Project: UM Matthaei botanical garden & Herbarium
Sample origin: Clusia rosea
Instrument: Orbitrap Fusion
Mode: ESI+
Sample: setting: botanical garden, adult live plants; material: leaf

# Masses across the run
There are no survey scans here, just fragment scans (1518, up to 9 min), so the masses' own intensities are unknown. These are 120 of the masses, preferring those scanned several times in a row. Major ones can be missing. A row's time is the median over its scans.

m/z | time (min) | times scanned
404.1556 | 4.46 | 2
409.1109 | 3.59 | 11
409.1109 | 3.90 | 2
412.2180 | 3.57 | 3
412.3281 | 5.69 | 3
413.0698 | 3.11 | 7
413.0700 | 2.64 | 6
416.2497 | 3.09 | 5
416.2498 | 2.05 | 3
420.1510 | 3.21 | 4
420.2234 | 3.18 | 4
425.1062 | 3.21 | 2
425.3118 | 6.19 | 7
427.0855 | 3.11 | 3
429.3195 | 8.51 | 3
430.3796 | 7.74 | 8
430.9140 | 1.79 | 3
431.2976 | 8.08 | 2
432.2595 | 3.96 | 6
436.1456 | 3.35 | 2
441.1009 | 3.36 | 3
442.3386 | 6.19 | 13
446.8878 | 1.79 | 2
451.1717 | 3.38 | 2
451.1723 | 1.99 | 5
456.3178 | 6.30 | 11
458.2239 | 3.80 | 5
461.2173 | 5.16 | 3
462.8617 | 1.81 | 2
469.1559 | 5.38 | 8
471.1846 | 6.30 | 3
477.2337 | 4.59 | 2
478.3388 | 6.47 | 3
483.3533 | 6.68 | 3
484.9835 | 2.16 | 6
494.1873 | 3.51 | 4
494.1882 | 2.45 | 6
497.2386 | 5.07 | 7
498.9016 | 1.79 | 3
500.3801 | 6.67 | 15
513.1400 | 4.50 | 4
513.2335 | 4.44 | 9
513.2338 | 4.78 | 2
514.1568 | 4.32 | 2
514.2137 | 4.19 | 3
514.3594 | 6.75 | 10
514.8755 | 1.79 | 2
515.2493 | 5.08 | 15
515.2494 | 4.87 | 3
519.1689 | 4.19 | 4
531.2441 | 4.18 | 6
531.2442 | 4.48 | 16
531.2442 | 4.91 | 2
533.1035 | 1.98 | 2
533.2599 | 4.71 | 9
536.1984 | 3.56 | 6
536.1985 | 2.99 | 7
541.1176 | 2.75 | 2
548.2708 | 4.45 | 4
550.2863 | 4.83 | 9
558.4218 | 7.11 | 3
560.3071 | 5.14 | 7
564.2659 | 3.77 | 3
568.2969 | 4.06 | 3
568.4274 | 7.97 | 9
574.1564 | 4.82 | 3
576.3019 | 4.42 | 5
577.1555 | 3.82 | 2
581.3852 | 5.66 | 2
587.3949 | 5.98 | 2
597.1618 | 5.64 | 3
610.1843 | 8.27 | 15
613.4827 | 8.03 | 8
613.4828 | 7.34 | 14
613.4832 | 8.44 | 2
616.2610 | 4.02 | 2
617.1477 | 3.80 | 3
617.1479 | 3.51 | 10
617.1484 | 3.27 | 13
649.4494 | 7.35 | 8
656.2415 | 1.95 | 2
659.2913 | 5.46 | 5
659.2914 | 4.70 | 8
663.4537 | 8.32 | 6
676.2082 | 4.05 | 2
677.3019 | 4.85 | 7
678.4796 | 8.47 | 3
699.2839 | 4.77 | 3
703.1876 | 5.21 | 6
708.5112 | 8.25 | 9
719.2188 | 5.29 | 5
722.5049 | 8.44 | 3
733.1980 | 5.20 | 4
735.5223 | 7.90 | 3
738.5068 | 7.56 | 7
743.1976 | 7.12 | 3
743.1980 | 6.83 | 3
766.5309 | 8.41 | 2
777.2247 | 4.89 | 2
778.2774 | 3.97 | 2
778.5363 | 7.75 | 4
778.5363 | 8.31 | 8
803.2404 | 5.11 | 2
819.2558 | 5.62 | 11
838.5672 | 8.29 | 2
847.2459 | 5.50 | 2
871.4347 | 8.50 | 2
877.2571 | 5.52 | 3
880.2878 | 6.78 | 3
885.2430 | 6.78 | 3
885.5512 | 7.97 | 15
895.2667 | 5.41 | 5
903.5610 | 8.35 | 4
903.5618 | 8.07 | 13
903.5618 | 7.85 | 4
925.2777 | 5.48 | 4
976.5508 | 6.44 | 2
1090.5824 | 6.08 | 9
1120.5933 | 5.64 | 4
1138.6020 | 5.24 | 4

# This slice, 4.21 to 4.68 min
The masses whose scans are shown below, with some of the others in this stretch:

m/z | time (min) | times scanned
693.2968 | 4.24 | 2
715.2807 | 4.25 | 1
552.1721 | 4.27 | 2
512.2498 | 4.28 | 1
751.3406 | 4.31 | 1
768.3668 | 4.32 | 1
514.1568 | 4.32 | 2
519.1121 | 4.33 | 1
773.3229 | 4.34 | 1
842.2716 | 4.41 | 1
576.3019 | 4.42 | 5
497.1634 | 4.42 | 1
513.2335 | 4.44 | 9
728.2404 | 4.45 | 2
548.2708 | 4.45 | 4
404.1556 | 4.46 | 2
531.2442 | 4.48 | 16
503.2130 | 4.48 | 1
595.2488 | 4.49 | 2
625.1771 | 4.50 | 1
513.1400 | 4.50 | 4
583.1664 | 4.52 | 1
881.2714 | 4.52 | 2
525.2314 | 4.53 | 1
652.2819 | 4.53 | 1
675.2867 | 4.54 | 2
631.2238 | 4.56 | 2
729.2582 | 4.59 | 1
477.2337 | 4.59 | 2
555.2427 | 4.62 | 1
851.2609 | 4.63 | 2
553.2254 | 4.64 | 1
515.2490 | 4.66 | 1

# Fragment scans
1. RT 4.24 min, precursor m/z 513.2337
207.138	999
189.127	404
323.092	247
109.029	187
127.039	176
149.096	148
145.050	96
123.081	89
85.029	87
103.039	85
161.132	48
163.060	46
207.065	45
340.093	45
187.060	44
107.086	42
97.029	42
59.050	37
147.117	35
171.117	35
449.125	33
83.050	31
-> Ion formula C25H37O11+; adduct and structure open. Estimated probability 1.00.
Assigned peaks: 85.029 = C4H5O2+ | 97.029 = C5H5O2+ | 103.039 = C4H7O3+ | 107.086 = C8H11+ | 109.029 = C6H5O2+ | 123.081 = C8H11O+ | 145.050 = C6H9O4+ | 149.096 = C10H13O+ | 161.132 = C12H17+ | 163.060 = C6H11O5+ | 187.060 = C8H11O5+ | 189.127 = C13H17O+ | 207.065 = C11H11O4+ | 207.138 = C13H19O2+

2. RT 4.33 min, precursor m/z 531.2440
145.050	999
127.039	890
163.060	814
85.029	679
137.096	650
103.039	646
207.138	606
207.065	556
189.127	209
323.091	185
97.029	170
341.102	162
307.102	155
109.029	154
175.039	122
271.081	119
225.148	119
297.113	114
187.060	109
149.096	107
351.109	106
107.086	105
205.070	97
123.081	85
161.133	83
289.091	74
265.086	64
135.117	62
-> Likely formula C25H38O12 ([M+H]+, ion C25H39O12+). Estimated probability 0.93.
Assigned peaks: 85.029 = C4H5O2+ | 97.029 = C5H5O2+ | 103.039 = C4H7O3+ | 107.086 = C8H11+ | 109.029 = C6H5O2+ | 123.081 = C8H11O+ | 135.117 = C10H15+ | 137.096 = C9H13O+ | 145.050 = C6H9O4+ | 149.096 = C10H13O+ | 161.133 = C12H17+ | 163.060 = C6H11O5+ | 175.039 = C10H7O3+ | 187.060 = C8H11O5+ | 189.127 = C13H17O+ | 205.070 = C8H13O6+ | 207.065 = C11H11O4+ | 207.138 = C13H19O2+ | 225.148 = C13H21O3+ | 265.086 = C17H13O3+ | 271.081 = C12H15O7+ | 289.091 = C12H17O8+ | 307.102 = C12H19O9+

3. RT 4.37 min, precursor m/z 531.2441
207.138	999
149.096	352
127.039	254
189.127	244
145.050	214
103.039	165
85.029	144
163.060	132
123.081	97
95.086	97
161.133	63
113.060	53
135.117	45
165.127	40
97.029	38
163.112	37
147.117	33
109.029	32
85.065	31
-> Ion formula C25H39O12+; adduct and structure open. Estimated probability 0.99.
Assigned peaks: 85.029 = C4H5O2+ | 95.086 = C7H11+ | 103.039 = C4H7O3+ | 113.060 = C6H9O2+ | 123.081 = C8H11O+ | 135.117 = C10H15+ | 145.050 = C6H9O4+ | 149.096 = C10H13O+ | 161.133 = C12H17+ | 163.060 = C6H11O5+ | 189.127 = C13H17O+ | 207.138 = C13H19O2+

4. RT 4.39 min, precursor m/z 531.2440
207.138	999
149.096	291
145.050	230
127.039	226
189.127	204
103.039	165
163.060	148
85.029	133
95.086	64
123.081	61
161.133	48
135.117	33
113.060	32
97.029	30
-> Ion formula C25H39O12+; adduct and structure open. Estimated probability 0.99.
Assigned peaks: 85.029 = C4H5O2+ | 95.086 = C7H11+ | 103.039 = C4H7O3+ | 123.081 = C8H11O+ | 145.050 = C6H9O4+ | 149.096 = C10H13O+ | 161.133 = C12H17+ | 163.060 = C6H11O5+ | 189.127 = C13H17O+ | 207.138 = C13H19O2+

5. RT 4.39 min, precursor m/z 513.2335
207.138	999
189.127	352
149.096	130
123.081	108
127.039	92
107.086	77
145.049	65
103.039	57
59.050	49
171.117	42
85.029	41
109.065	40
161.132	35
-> Ion formula C25H37O11+; adduct and structure open. Estimated probability 1.00.
Assigned peaks: 59.050 = C3H7O+ | 85.029 = C4H5O2+ | 103.039 = C4H7O3+ | 107.086 = C8H11+ | 109.065 = C7H9O+ | 123.081 = C8H11O+ | 145.049 = C6H9O4+ | 149.096 = C10H13O+ | 171.117 = C13H15+ | 189.127 = C13H17O+ | 207.138 = C13H19O2+

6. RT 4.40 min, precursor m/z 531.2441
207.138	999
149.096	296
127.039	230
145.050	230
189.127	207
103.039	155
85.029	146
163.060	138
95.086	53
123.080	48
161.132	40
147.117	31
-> Ion formula C25H39O12+; adduct and structure open. Estimated probability 0.99.
Assigned peaks: 85.029 = C4H5O2+ | 95.086 = C7H11+ | 103.039 = C4H7O3+ | 123.080 = C8H11O+ | 145.050 = C6H9O4+ | 149.096 = C10H13O+ | 161.132 = C12H17+ | 163.060 = C6H11O5+ | 189.127 = C13H17O+ | 207.138 = C13H19O2+

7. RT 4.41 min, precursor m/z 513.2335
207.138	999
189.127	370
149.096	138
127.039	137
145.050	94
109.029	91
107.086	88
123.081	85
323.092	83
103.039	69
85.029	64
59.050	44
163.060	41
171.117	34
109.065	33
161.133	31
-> Ion formula C25H37O11+; adduct and structure open. Estimated probability 1.00.
Assigned peaks: 59.050 = C3H7O+ | 85.029 = C4H5O2+ | 103.039 = C4H7O3+ | 107.086 = C8H11+ | 109.029 = C6H5O2+ | 123.081 = C8H11O+ | 145.050 = C6H9O4+ | 149.096 = C10H13O+ | 163.060 = C6H11O5+ | 189.127 = C13H17O+ | 207.138 = C13H19O2+

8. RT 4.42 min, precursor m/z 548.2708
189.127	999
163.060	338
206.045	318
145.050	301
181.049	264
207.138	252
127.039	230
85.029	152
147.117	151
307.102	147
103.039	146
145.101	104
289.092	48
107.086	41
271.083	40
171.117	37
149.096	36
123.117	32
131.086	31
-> Comes out with scan 2, and together they fit one molecule, C25H38O12, as [M+H]+ there and [M+NH4]+ here. The ion is then C25H42NO12+.
Assigned peaks: 85.029 = C4H5O2+ | 103.039 = C4H7O3+ | 107.086 = C8H11+ | 145.050 = C6H9O4+ | 145.101 = C11H13+ | 147.117 = C11H15+ | 163.060 = C6H11O5+ | 181.049 = C9H9O4+ | 189.127 = C13H17O+ | 206.045 = C10H8NO4+ | 207.138 = C13H19O2+ | 289.092 = C12H17O8+ | 307.102 = C12H19O9+

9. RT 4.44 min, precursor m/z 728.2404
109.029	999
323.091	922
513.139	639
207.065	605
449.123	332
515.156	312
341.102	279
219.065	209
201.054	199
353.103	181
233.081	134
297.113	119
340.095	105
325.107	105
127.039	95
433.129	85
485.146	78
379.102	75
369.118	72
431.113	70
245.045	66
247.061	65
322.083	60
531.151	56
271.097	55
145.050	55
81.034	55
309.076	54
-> Likely formula C32H38O18 ([M+NH4]+, ion C32H42NO18+). Estimated probability 0.95.
Assigned peaks: 81.034 = C5H5O+ | 109.029 = C6H5O2+ | 145.050 = C6H9O4+ | 201.054 = C12H9O3+ | 207.065 = C11H11O4+ | 219.065 = C12H11O4+ | 233.081 = C13H13O4+ | 245.045 = C13H9O5+ | 247.061 = C13H11O5+ | 271.097 = C16H15O4+ | 297.113 = C18H17O4+ | 309.076 = C18H13O5+ | 323.091 = C19H15O5+ | 325.107 = C19H17O5+ | 340.095 = C19H16O6+• | 341.102 = C19H17O6+ | 353.103 = C20H17O6+ | 369.118 = C17H21O9+ | 379.102 = C18H19O9+ | 485.146 = C25H25O10+ | 515.156 = C26H27O11+ | 531.151 = C26H27O12+ (C6H15NO6 lost)

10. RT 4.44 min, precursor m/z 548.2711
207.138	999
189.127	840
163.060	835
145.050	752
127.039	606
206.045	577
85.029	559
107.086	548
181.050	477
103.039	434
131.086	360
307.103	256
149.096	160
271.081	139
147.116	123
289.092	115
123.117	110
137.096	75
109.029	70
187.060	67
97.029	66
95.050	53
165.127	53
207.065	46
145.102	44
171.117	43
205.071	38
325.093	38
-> Appears at about the same time as scan 2, and together they fit one molecule, C25H38O12, as [M+H]+ there and [M+NH4]+ here. The ion is then C25H42NO12+.
Assigned peaks: 85.029 = C4H5O2+ | 95.050 = C6H7O+ | 97.029 = C5H5O2+ | 103.039 = C4H7O3+ | 107.086 = C8H11+ | 109.029 = C6H5O2+ | 123.117 = C9H15+ | 131.086 = C10H11+ | 137.096 = C9H13O+ | 145.050 = C6H9O4+ | 145.102 = C11H13+ | 147.116 = C11H15+ | 149.096 = C10H13O+ | 163.060 = C6H11O5+ | 165.127 = C11H17O+ | 171.117 = C13H15+ | 181.050 = C9H9O4+ | 187.060 = C8H11O5+ | 189.127 = C13H17O+ | 206.045 = C10H8NO4+ | 207.065 = C11H11O4+ | 207.138 = C13H19O2+ | 271.081 = C12H15O7+ | 289.092 = C12H17O8+ | 307.103 = C12H19O9+

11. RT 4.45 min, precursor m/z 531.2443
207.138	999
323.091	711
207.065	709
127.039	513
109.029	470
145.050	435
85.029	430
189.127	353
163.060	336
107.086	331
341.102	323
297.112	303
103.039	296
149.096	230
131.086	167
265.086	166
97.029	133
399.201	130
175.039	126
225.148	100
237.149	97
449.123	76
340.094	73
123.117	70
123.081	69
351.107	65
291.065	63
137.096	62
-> Ion formula C25H39O12+; adduct and structure open. Estimated probability 1.00.
Assigned peaks: 85.029 = C4H5O2+ | 97.029 = C5H5O2+ | 103.039 = C4H7O3+ | 107.086 = C8H11+ | 109.029 = C6H5O2+ | 123.081 = C8H11O+ | 123.117 = C9H15+ | 131.086 = C10H11+ | 137.096 = C9H13O+ | 145.050 = C6H9O4+ | 149.096 = C10H13O+ | 163.060 = C6H11O5+ | 175.039 = C10H7O3+ | 189.127 = C13H17O+ | 207.065 = C11H11O4+ | 207.138 = C13H19O2+ | 225.148 = C13H21O3+ | 237.149 = C14H21O3+ | 265.086 = C17H13O3+ | 291.065 = C18H11O4+ | 399.201 = C20H31O8+ (C5H8O4 lost)

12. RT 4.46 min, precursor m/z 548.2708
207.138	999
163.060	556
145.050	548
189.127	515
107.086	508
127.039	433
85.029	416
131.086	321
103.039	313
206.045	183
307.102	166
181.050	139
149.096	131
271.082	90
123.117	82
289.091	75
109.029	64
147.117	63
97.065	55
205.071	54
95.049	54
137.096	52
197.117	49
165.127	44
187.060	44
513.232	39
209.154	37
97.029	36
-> Comes out with scan 2, and the two masses fit one molecule, C25H38O12, as [M+H]+ there and [M+NH4]+ here. That would make the ion C25H42NO12+.
Chance of each structure for C25H38O12 [M+NH4]+: CC1=CC(=O)CC(C)(C)C1(O)C=CC(C)OC1OC(COC(=O)CC(C)(O)CC(=O)O)C(O)C(O)C1O (15%) | CC(=O)C=C=C1C(C)(C)CC(O)CC1(C)OC1OC(COC(=O)CC(C)(O)CC(=O)O)C(O)C(O)C1O (in silico) (6%) | other (79%)
Assigned peaks: 85.029 = C4H5O2+ | 95.049 = C6H7O+ | 97.065 = C6H9O+ | 103.039 = C4H7O3+ | 107.086 = C8H11+ | 109.029 = C6H5O2+ | 123.117 = C9H15+ | 131.086 = C10H11+ | 137.096 = C9H13O+ | 145.050 = C6H9O4+ | 147.117 = C11H15+ | 149.096 = C10H13O+ | 163.060 = C6H11O5+ | 165.127 = C11H17O+ | 181.050 = C9H9O4+ | 187.060 = C8H11O5+ | 189.127 = C13H17O+ | 197.117 = C11H17O3+ | 205.071 = C8H13O6+ | 206.045 = C10H8NO4+ | 207.138 = C13H19O2+ | 271.082 = C12H15O7+ | 307.102 = C12H19O9+

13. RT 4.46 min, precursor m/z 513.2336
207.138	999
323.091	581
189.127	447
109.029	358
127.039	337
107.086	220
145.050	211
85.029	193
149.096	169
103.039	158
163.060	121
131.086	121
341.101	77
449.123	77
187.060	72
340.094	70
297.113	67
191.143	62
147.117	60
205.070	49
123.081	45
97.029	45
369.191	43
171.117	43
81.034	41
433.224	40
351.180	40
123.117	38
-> Ion formula C25H37O11+; adduct and structure open. Estimated probability 1.00.
Assigned peaks: 81.034 = C5H5O+ | 85.029 = C4H5O2+ | 97.029 = C5H5O2+ | 103.039 = C4H7O3+ | 107.086 = C8H11+ | 109.029 = C6H5O2+ | 123.081 = C8H11O+ | 131.086 = C10H11+ | 145.050 = C6H9O4+ | 147.117 = C11H15+ | 149.096 = C10H13O+ | 163.060 = C6H11O5+ | 171.117 = C13H15+ | 187.060 = C8H11O5+ | 189.127 = C13H17O+ | 191.143 = C13H19O+ | 205.070 = C8H13O6+ | 207.138 = C13H19O2+ | 369.191 = C19H29O7+ (C6H8O4 lost) | 433.224 = C24H33O7+ (CH4O4 lost)

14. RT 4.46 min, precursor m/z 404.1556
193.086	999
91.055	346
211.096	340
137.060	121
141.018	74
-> Likely formula C17H22O10 ([M+NH4]+, ion C17H26NO10+). Estimated probability 1.00.
Chance of each structure for C17H22O10 [M+NH4]+: O=C(Cc1ccccc1)OCC(CO)OC1OC(C(=O)O)C(O)C(O)C1O (in silico) (7%) | O=C(Cc1ccccc1)OCC(O)COC1OC(C(=O)O)C(O)C(O)C1O (in silico) (4%) | other (89%)
Assigned peaks: 91.055 = C7H7+ | 137.060 = C8H9O2+ | 141.018 = C6H5O4+ | 193.086 = C11H13O3+ | 211.096 = C11H15O4+ (C6H11NO6 lost)

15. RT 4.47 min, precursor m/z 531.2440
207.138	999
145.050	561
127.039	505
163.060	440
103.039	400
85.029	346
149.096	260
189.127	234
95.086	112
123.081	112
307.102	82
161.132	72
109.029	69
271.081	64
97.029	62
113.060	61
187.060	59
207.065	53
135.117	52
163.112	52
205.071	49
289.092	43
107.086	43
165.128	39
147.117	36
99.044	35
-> Likely formula C25H38O12 ([M+H]+, ion C25H39O12+). Estimated probability 0.80.
Assigned peaks: 85.029 = C4H5O2+ | 95.086 = C7H11+ | 97.029 = C5H5O2+ | 103.039 = C4H7O3+ | 107.086 = C8H11+ | 109.029 = C6H5O2+ | 113.060 = C6H9O2+ | 123.081 = C8H11O+ | 135.117 = C10H15+ | 145.050 = C6H9O4+ | 149.096 = C10H13O+ | 161.132 = C12H17+ | 163.060 = C6H11O5+ | 163.112 = C11H15O+ | 187.060 = C8H11O5+ | 189.127 = C13H17O+ | 205.071 = C8H13O6+ | 207.065 = C11H11O4+ | 207.138 = C13H19O2+ | 271.081 = C12H15O7+ | 289.092 = C12H17O8+ | 307.102 = C12H19O9+

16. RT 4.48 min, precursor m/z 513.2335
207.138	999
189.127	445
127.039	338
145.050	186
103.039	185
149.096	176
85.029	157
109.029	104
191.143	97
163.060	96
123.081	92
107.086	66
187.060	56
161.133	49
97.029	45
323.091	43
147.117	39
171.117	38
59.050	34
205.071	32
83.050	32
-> Ion formula C25H37O11+; adduct and structure open. Estimated probability 1.00.
Assigned peaks: 85.029 = C4H5O2+ | 97.029 = C5H5O2+ | 103.039 = C4H7O3+ | 107.086 = C8H11+ | 109.029 = C6H5O2+ | 123.081 = C8H11O+ | 145.050 = C6H9O4+ | 149.096 = C10H13O+ | 161.133 = C12H17+ | 163.060 = C6H11O5+ | 187.060 = C8H11O5+ | 189.127 = C13H17O+ | 191.143 = C13H19O+ | 207.138 = C13H19O2+

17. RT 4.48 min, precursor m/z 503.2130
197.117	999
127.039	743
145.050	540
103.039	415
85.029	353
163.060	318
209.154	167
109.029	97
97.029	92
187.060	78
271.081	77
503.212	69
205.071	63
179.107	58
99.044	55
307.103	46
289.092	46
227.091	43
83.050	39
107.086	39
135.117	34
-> Likely formula C23H34O12 ([M+H]+, ion C23H35O12+). Estimated probability 0.88.
Assigned peaks: 85.029 = C4H5O2+ | 97.029 = C5H5O2+ | 99.044 = C5H7O2+ | 103.039 = C4H7O3+ | 109.029 = C6H5O2+ | 145.050 = C6H9O4+ | 163.060 = C6H11O5+ | 179.107 = C11H15O2+ | 187.060 = C8H11O5+ | 197.117 = C11H17O3+ | 205.071 = C8H13O6+ | 209.154 = C13H21O2+ | 227.091 = C11H15O5+ | 271.081 = C12H15O7+ | 289.092 = C12H17O8+ | 307.103 = C12H19O9+ (C11H16O3 lost) | 503.212 = C23H35O12+ precursor

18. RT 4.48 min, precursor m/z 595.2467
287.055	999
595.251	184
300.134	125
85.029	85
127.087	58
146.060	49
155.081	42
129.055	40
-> Tentative formulas, best first: C23H39N4O14+, score 0.63. The first would be C23H38N4O14 as [M+H]+. If C23H39N4O14+: peaks explained: 300.134 C16H18N3O3+, 287.055 C15H11O6+, 155.081 C7H11N2O2+, 146.060 C9H8NO+, 129.055 C6H9O3+, 127.087 C6H11N2O+, 85.029 C4H5O2+.

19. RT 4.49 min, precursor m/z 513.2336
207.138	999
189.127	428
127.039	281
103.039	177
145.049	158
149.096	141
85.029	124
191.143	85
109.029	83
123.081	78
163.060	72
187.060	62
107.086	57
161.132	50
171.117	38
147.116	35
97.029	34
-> Ion formula C25H37O11+; adduct and structure open. Estimated probability 1.00.
Assigned peaks: 85.029 = C4H5O2+ | 103.039 = C4H7O3+ | 107.086 = C8H11+ | 109.029 = C6H5O2+ | 123.081 = C8H11O+ | 145.049 = C6H9O4+ | 149.096 = C10H13O+ | 161.132 = C12H17+ | 163.060 = C6H11O5+ | 187.060 = C8H11O5+ | 189.127 = C13H17O+ | 191.143 = C13H19O+ | 207.138 = C13H19O2+

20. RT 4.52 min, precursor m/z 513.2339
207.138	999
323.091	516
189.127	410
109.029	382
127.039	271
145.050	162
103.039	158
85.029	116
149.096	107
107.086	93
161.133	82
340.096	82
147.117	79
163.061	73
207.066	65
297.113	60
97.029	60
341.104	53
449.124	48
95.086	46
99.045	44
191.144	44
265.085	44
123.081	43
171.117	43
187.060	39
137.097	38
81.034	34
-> Ion formula C25H37O11+; adduct and structure open. Estimated probability 1.00.
Assigned peaks: 85.029 = C4H5O2+ | 95.086 = C7H11+ | 97.029 = C5H5O2+ | 99.045 = C5H7O2+ | 103.039 = C4H7O3+ | 107.086 = C8H11+ | 109.029 = C6H5O2+ | 123.081 = C8H11O+ | 145.050 = C6H9O4+ | 147.117 = C11H15+ | 149.096 = C10H13O+ | 161.133 = C12H17+ | 163.061 = C6H11O5+ | 171.117 = C13H15+ | 189.127 = C13H17O+ | 191.144 = C13H19O+ | 207.066 = C11H11O4+ | 207.138 = C13H19O2+ | 265.085 = C17H13O3+

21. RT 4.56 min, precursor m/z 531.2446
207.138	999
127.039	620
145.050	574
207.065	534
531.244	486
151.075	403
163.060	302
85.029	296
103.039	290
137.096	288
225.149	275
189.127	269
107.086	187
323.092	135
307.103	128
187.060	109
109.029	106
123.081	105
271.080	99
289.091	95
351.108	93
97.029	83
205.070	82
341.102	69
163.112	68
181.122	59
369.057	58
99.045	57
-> Likely formula C25H38O12 ([M+H]+, ion C25H39O12+). Estimated probability 0.71.
Assigned peaks: 85.029 = C4H5O2+ | 97.029 = C5H5O2+ | 99.045 = C5H7O2+ | 103.039 = C4H7O3+ | 107.086 = C8H11+ | 109.029 = C6H5O2+ | 123.081 = C8H11O+ | 137.096 = C9H13O+ | 145.050 = C6H9O4+ | 151.075 = C9H11O2+ | 163.060 = C6H11O5+ | 163.112 = C11H15O+ | 181.122 = C11H17O2+ | 187.060 = C8H11O5+ | 189.127 = C13H17O+ | 205.070 = C8H13O6+ | 207.065 = C11H11O4+ | 207.138 = C13H19O2+ | 225.149 = C13H21O3+ | 289.091 = C12H17O8+ | 307.103 = C12H19O9+ | 531.244 = C25H39O12+ precursor

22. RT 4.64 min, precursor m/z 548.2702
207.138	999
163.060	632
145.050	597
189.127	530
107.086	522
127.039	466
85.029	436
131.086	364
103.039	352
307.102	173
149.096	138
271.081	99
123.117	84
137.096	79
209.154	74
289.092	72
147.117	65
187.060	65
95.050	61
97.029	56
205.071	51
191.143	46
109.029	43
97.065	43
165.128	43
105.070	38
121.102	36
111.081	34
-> This mass peaks at the same time as that of scan 2, and together they fit one molecule, C25H38O12, as [M+H]+ there and [M+NH4]+ here. So this ion is probably C25H42NO12+.
Chance of each structure for C25H38O12 [M+NH4]+: CC1=CC(=O)CC(C)(C)C1(O)C=CC(C)OC1OC(COC(=O)CC(C)(O)CC(=O)O)C(O)C(O)C1O (15%) | CC(=O)C=C=C1C(C)(C)CC(O)CC1(C)OC1OC(COC(=O)CC(C)(O)CC(=O)O)C(O)C(O)C1O (in silico) (6%) | other (79%)
Assigned peaks: 85.029 = C4H5O2+ | 95.050 = C6H7O+ | 97.029 = C5H5O2+ | 97.065 = C6H9O+ | 103.039 = C4H7O3+ | 107.086 = C8H11+ | 109.029 = C6H5O2+ | 123.117 = C9H15+ | 131.086 = C10H11+ | 137.096 = C9H13O+ | 145.050 = C6H9O4+ | 147.117 = C11H15+ | 149.096 = C10H13O+ | 163.060 = C6H11O5+ | 165.128 = C11H17O+ | 187.060 = C8H11O5+ | 189.127 = C13H17O+ | 191.143 = C13H19O+ | 205.071 = C8H13O6+ | 207.138 = C13H19O2+ | 209.154 = C13H21O2+ | 271.081 = C12H15O7+ | 289.092 = C12H17O8+ | 307.102 = C12H19O9+

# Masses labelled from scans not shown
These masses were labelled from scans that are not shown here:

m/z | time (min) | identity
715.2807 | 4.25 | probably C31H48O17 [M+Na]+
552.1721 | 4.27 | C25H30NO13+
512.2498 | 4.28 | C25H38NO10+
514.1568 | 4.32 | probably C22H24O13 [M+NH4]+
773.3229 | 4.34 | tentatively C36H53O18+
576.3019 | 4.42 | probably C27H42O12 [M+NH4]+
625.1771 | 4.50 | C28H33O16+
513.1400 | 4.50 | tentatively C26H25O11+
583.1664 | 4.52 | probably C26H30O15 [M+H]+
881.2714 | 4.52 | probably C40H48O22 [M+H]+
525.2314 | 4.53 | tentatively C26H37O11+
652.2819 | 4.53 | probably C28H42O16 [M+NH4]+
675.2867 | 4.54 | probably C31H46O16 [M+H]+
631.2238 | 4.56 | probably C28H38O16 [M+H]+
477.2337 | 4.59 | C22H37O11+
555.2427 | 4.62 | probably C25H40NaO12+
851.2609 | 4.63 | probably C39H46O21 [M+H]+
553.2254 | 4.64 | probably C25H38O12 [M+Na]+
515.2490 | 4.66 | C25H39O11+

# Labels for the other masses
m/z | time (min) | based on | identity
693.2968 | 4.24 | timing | probably [M+H]+ of the molecule that gives 715.2807 (C31H48O17)
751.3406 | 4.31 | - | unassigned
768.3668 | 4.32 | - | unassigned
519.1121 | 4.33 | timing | probably [M+Na]+ of the molecule that gives 514.1568 (C22H24O13)
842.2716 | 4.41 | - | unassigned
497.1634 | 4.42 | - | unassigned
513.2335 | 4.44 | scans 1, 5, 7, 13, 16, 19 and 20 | C25H37O11+
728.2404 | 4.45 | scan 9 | probably C32H38O18 [M+NH4]+
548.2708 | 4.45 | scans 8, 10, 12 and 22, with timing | probably [M+NH4]+ of the molecule that gives 531.2442 (C25H38O12)
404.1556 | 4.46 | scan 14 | probably C17H22O10 [M+NH4]+
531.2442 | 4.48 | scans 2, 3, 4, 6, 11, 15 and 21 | probably C25H38O12 [M+H]+
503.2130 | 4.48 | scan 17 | probably C23H34O12 [M+H]+
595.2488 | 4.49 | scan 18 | unassigned
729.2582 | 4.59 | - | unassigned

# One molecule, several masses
- At 4.25 min, 2 masses probably come from one molecule, C31H48O17: 715.2807 [M+Na]+ and 693.2968 [M+H]+.
- At 4.32 min, 2 masses probably come from one molecule, C22H24O13: 514.1568 [M+NH4]+ and 519.1121 [M+Na]+.
- At 4.48 min, 2 masses probably come from one molecule, C25H38O12: 531.2442 [M+H]+ and 548.2708 [M+NH4]+.